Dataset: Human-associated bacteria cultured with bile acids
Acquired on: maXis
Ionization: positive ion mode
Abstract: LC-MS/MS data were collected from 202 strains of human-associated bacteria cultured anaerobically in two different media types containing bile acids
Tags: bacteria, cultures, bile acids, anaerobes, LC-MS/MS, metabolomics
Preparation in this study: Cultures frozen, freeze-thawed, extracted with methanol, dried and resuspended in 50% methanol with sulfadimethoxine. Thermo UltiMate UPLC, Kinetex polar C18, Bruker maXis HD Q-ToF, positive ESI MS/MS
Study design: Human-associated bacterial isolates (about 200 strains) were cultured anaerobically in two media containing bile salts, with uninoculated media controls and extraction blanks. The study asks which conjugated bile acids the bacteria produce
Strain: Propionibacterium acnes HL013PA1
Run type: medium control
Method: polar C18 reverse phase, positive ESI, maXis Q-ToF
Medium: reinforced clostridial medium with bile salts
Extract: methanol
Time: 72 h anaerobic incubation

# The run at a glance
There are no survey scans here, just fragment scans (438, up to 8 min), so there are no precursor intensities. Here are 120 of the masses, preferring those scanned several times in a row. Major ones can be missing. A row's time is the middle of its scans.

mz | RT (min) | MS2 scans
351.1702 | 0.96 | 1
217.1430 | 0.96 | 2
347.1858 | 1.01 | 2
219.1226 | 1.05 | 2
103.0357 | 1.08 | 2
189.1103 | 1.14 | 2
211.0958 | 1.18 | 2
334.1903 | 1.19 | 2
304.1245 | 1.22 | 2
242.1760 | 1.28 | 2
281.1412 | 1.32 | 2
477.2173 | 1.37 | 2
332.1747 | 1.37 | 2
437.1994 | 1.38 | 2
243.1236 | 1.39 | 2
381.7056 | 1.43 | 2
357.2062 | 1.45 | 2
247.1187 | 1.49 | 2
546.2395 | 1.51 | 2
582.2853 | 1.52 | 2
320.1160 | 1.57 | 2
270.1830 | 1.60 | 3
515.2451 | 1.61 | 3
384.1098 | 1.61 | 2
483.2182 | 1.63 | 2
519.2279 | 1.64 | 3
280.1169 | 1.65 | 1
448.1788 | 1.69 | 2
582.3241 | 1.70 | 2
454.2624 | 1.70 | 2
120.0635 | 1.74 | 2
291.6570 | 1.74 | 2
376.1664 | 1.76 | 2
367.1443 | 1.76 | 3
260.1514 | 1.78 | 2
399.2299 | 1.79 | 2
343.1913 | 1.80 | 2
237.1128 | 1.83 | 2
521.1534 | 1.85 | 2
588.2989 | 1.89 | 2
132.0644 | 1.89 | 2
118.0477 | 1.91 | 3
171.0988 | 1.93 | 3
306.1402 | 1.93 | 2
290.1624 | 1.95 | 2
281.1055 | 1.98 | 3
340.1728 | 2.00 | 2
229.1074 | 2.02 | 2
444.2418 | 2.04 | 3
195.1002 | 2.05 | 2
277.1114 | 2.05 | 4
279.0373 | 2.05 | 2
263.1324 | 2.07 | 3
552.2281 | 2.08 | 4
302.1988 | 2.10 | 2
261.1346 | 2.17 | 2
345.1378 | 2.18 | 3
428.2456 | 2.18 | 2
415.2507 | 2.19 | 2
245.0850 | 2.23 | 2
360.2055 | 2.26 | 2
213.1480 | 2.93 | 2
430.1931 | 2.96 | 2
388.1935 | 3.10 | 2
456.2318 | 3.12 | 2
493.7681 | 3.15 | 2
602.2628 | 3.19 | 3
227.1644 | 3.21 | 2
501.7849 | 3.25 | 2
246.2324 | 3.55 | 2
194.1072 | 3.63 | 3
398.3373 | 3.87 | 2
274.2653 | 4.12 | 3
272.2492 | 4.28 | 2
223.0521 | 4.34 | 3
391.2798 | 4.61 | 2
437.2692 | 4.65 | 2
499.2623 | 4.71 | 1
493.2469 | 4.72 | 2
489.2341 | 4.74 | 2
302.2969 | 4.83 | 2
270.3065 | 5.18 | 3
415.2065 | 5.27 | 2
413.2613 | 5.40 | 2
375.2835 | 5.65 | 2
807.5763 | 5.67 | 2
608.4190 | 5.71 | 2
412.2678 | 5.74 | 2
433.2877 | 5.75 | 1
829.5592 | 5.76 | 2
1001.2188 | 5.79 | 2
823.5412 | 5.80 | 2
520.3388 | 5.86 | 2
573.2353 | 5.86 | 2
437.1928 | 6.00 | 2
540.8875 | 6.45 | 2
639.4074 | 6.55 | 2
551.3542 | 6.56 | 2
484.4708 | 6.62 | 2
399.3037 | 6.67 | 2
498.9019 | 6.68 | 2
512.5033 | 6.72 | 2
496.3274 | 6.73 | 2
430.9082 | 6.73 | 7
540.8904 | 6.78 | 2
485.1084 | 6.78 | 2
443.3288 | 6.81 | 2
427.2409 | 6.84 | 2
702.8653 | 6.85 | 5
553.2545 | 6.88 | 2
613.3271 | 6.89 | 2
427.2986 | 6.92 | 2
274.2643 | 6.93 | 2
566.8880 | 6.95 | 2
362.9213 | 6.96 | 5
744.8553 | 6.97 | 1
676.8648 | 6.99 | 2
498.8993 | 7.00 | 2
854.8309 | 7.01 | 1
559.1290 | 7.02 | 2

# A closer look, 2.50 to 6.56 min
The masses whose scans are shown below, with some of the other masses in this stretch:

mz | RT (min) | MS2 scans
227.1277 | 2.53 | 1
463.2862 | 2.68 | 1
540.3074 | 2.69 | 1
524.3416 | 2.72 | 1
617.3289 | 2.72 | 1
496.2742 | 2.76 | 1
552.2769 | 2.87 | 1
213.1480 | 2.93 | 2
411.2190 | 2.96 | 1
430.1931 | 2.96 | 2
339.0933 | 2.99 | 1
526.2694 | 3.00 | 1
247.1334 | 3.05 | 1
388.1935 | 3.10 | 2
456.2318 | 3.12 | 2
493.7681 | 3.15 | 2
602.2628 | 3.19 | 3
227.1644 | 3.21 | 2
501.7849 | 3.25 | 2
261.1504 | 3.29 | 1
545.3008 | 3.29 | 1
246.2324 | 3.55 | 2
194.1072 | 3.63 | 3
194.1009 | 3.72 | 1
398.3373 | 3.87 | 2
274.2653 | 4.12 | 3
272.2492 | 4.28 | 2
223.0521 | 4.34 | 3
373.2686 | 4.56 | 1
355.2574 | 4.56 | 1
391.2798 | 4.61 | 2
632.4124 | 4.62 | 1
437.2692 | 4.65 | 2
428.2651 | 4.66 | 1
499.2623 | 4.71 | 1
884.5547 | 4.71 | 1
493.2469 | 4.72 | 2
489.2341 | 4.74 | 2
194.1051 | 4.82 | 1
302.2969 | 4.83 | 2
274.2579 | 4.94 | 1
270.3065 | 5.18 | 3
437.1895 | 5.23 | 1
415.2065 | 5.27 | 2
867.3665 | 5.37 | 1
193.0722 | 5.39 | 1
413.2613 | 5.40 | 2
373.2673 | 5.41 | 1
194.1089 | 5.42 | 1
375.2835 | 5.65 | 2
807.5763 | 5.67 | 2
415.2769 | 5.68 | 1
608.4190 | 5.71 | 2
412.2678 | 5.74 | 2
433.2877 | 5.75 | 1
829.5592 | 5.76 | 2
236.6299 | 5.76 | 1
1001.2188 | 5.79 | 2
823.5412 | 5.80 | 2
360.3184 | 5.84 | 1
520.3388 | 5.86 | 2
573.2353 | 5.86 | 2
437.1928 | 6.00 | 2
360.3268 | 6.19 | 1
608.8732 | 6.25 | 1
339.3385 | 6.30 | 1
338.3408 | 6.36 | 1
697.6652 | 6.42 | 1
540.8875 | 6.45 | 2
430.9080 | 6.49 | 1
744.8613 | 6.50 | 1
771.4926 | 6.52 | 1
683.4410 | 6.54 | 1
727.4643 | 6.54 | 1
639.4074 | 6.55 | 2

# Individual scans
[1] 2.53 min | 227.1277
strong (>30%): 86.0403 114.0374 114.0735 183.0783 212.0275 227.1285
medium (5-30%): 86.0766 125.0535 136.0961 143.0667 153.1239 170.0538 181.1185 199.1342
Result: Tentative composition C12H19O4+. The call may need more than this one scan. Some main peaks are unassigned, so the spectrum may be mixed.

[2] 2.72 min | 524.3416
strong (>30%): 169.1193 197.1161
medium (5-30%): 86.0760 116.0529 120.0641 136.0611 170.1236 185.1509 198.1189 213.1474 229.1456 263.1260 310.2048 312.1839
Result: Tentative composition C26H46N5O6+. This scan alone may not settle the call. Some main peaks are unassigned, so the spectrum may be mixed.

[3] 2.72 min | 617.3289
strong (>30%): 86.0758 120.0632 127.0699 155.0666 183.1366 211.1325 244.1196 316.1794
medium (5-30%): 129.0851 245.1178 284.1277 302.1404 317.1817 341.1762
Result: Likely formula C30H44N6O8 ([M+H]+, ion C30H45N6O8+). This scan alone may not settle the call.
Ranked candidates for C30H44N6O8 [M+H]+:
CCC(C)C(NC(=O)C1CCCN1C(=O)C(Cc1ccccc1)NC(=O)C1CCCN1C(=O)CN)C(=O)NC(CO)C(=O)O (in silico), p=6%
CC(C)CC(NC(=O)C1CCCN1C(=O)C(Cc1ccccc1)NC(=O)C1CCCN1C(=O)CN)C(=O)NC(CO)C(=O)O (in silico), p=4%
not listed, p=90%
Fragment ions:
316.1794: C21H22N3+
284.1277: C17H18NO3+
245.1178: C15H17O3+
244.1196: C12H14N5O+
211.1325: C12H19O3+

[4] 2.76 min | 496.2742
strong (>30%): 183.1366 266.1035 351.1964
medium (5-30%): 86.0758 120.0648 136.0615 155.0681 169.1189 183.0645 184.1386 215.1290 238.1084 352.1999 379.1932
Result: Tentative composition C23H38N5O7+. This scan alone may not settle the call.
Fragment ions:
183.0645: C9H11O4+
136.0615: C5H6N5+
120.0648: C4H10NO3+

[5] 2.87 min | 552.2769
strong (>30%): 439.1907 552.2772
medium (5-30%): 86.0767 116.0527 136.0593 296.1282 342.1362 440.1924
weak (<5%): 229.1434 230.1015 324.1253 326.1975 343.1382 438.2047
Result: Tentative composition C27H39N5NaO6+. This scan alone may not settle the call.

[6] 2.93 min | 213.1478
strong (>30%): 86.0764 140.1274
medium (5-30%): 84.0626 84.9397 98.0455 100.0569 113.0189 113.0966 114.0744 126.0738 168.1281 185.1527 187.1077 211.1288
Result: Losses from the precursor: CO to 185.1527. Small ions: 113.0966 C7H13O+. Formula: undetermined. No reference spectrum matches.

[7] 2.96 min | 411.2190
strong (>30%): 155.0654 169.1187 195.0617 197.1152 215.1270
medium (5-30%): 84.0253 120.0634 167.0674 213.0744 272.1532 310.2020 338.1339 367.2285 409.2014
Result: Tentative composition C23H28FN4O2+. This scan alone may not settle the call. Some main peaks are unassigned, so the spectrum may be mixed.

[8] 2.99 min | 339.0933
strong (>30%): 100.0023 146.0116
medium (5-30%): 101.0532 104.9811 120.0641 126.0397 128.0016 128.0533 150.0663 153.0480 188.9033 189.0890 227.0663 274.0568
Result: Small ions: 100.0023 C3H2NO3+. Candidate ion formulas, none certain: C13H15N4O7+ 0.22. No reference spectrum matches.

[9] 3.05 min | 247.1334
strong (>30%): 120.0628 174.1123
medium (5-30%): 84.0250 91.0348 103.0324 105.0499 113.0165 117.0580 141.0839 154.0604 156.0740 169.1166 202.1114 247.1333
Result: Losses from the precursor: CH3NO to 202.1114. Formula: undetermined. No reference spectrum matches.

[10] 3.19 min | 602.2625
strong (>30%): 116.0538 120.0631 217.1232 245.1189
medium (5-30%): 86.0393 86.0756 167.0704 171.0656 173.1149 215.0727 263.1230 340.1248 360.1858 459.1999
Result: Likely formula C29H39N5O7S ([M+H]+, ion C29H40N5O7S+). This scan alone may not settle the call.
Ranked candidates for C29H39N5O7S [M+H]+:
CSCCC(NC(=O)C1CCC(=O)N1)C(=O)N1CCCC1C(=O)NC(Cc1ccccc1)C(=O)N1CCCC1C(=O)O (in silico), p=18%
not listed, p=82%
Fragment ions:
340.1248: C13H18N5O6+
263.1230: C10H19N2O6+
217.1232: C14H17O2+
167.0704: C9H11O3+
116.0538: C5H10NS+

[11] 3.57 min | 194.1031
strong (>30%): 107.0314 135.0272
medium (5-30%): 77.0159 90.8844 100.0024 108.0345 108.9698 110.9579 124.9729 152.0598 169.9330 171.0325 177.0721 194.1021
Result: Tentative composition C8H12N5O+. This scan alone may not settle the call. Some main peaks are unassigned, so the spectrum may be mixed.

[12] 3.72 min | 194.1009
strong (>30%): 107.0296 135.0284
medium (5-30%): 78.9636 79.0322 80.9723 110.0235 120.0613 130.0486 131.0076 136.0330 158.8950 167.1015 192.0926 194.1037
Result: Losses from the precursor: C3H9N to 135.0284. Formula: undetermined. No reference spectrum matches.

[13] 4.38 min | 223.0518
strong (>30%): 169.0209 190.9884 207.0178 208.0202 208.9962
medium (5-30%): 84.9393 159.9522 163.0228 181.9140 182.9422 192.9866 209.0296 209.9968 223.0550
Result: Losses from the precursor: 3 H2O to 169.0209. Formula: undetermined. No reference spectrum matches.

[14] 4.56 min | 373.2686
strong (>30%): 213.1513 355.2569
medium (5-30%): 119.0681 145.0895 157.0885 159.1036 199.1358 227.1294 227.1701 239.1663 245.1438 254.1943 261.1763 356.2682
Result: Losses from the precursor: H2O to 355.2569. Formula: undetermined. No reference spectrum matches.

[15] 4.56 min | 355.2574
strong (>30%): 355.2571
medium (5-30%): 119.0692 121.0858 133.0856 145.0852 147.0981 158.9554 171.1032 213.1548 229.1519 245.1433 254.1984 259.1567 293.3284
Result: Small ions: 121.0858 C5H13O3+. Formula: undetermined. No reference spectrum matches.

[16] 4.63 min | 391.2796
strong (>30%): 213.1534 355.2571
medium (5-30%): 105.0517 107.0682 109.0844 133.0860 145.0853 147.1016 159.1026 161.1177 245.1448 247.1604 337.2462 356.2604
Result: Losses from the precursor: 2 H2O to 355.2571. Small ions: 161.1177 C8H17O3+. Formula: undetermined. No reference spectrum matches.

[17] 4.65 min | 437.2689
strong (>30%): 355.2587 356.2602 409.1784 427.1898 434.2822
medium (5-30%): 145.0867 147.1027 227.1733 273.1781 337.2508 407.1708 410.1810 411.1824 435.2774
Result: Small ions: 145.0867 C7H13O3+. Formula: undetermined. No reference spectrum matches.

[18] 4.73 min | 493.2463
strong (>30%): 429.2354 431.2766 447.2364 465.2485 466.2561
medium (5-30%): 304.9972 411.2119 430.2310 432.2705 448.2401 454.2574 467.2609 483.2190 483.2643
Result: Tentative composition C27H33N4O5+. This scan alone may not settle the call.

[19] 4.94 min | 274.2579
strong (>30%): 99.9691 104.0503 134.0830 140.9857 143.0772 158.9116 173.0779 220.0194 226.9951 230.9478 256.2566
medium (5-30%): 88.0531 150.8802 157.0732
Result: Formula: undetermined. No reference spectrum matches.

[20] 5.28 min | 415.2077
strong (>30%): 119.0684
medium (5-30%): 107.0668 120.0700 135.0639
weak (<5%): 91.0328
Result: Tentative composition C22H32NaO6+. This scan alone may not settle the call.

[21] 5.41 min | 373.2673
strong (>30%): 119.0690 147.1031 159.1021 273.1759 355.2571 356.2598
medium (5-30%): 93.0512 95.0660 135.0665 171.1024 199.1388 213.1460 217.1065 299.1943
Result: Tentative composition C19H37N2O5+. This scan alone may not settle the call.

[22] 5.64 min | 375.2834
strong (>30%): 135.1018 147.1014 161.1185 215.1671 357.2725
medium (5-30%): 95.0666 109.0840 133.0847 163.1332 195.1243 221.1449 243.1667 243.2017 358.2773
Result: Losses from the precursor: H2O to 357.2725. Small ions: 163.1332 C8H19O3+, 135.1018 C6H15O3+. Formula: undetermined. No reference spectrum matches.

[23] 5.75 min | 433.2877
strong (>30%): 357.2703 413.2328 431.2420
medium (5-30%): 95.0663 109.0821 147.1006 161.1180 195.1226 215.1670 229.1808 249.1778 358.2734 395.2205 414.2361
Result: Small ions: 161.1180 C8H17O3+. Formula: undetermined. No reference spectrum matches.

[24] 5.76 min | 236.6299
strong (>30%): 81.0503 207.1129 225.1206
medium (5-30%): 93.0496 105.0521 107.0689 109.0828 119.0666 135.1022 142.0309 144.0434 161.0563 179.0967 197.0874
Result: Formula: undetermined. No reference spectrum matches.

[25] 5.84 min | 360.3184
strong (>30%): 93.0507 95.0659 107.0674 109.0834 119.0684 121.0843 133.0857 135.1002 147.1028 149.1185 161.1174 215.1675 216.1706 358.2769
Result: Formula: undetermined. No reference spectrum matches.

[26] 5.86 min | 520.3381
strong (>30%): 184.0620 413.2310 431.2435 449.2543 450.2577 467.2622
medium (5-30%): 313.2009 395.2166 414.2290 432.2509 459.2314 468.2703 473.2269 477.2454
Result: The ion is C26H51NO7P+. This scan alone may not settle the call.

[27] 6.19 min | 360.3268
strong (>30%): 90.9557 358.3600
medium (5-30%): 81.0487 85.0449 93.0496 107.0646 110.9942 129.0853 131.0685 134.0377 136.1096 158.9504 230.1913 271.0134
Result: Tentative composition C24H42NO+. This scan alone may not settle the call. Some main peaks are unassigned, so the spectrum may be mixed.

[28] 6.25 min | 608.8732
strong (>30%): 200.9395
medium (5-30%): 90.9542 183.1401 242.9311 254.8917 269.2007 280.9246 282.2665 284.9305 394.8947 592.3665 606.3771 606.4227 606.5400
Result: Reads as inorganic or metal-containing ion. This scan alone may not settle the call.

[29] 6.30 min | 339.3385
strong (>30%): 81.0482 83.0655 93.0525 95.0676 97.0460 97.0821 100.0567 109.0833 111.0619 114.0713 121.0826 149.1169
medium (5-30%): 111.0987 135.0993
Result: Formula: undetermined. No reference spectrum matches.

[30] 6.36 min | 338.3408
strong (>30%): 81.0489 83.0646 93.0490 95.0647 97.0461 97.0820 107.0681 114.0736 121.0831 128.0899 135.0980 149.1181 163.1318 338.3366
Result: Tentative composition C22H44NO+. This scan alone may not settle the call. Some main peaks are unassigned, so the spectrum may be mixed.

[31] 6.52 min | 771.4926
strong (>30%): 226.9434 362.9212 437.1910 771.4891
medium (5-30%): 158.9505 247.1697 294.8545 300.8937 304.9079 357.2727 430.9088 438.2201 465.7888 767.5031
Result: Tentative composition C40H72N2O10P+. This scan alone may not settle the call. Some main peaks are unassigned, so the spectrum may be mixed.

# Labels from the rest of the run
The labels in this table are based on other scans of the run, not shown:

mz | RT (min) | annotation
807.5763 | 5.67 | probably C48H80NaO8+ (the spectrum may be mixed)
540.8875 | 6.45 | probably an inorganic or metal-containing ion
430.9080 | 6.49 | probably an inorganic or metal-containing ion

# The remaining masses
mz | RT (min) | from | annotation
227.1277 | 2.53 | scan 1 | tentatively C12H19O4+ (the spectrum may be mixed)
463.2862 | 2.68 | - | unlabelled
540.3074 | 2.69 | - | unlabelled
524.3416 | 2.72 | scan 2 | tentatively C26H46N5O6+ (the spectrum may be mixed)
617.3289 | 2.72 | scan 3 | probably C30H44N6O8 [M+H]+
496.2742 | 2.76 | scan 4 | tentatively C23H38N5O7+
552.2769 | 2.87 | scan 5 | tentatively C27H39N5NaO6+
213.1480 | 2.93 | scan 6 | unlabelled
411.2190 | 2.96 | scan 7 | tentatively C23H28FN4O2+ (the spectrum may be mixed)
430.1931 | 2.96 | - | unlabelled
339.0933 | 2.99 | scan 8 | unlabelled
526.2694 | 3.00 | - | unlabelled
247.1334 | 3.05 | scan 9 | unlabelled
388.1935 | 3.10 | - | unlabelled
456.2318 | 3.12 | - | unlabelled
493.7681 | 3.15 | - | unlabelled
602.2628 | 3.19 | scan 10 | probably C29H39N5O7S [M+H]+
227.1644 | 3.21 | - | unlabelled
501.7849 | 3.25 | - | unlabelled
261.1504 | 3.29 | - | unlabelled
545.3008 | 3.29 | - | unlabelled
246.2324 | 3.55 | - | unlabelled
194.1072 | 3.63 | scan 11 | tentatively C8H12N5O+ (the spectrum may be mixed)
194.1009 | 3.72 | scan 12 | unlabelled
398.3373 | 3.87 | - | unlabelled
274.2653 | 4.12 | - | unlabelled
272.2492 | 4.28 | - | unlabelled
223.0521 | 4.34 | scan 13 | unlabelled
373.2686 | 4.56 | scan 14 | unlabelled
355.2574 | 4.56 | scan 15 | unlabelled
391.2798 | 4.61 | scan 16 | unlabelled
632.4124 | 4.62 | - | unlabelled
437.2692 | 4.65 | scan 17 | unlabelled
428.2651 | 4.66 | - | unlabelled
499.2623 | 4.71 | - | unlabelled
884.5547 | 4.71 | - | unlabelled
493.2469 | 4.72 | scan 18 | tentatively C27H33N4O5+
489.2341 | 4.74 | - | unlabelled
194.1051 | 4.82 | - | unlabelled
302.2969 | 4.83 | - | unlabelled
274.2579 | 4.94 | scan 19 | unlabelled
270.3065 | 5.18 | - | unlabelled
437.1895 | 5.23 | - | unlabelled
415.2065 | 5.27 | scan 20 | tentatively C22H32NaO6+
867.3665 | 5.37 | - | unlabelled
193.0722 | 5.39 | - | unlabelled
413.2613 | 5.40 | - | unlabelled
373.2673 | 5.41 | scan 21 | tentatively C19H37N2O5+
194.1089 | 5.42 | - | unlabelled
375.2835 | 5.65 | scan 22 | unlabelled
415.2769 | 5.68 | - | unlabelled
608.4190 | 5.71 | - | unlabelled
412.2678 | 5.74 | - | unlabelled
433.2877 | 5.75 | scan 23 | unlabelled
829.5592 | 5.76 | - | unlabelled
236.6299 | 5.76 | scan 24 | unlabelled
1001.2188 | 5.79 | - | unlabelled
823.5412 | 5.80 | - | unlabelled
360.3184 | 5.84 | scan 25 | unlabelled
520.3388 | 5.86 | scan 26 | probably C26H51NO7P+
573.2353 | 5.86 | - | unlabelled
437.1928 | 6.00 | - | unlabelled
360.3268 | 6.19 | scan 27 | tentatively C24H42NO+ (the spectrum may be mixed)
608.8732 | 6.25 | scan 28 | probably an inorganic or metal-containing ion
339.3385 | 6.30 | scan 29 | unlabelled
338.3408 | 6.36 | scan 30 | tentatively C22H44NO+ (the spectrum may be mixed)
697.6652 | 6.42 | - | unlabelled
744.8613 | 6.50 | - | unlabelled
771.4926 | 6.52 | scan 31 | tentatively C40H72N2O10P+ (the spectrum may be mixed)
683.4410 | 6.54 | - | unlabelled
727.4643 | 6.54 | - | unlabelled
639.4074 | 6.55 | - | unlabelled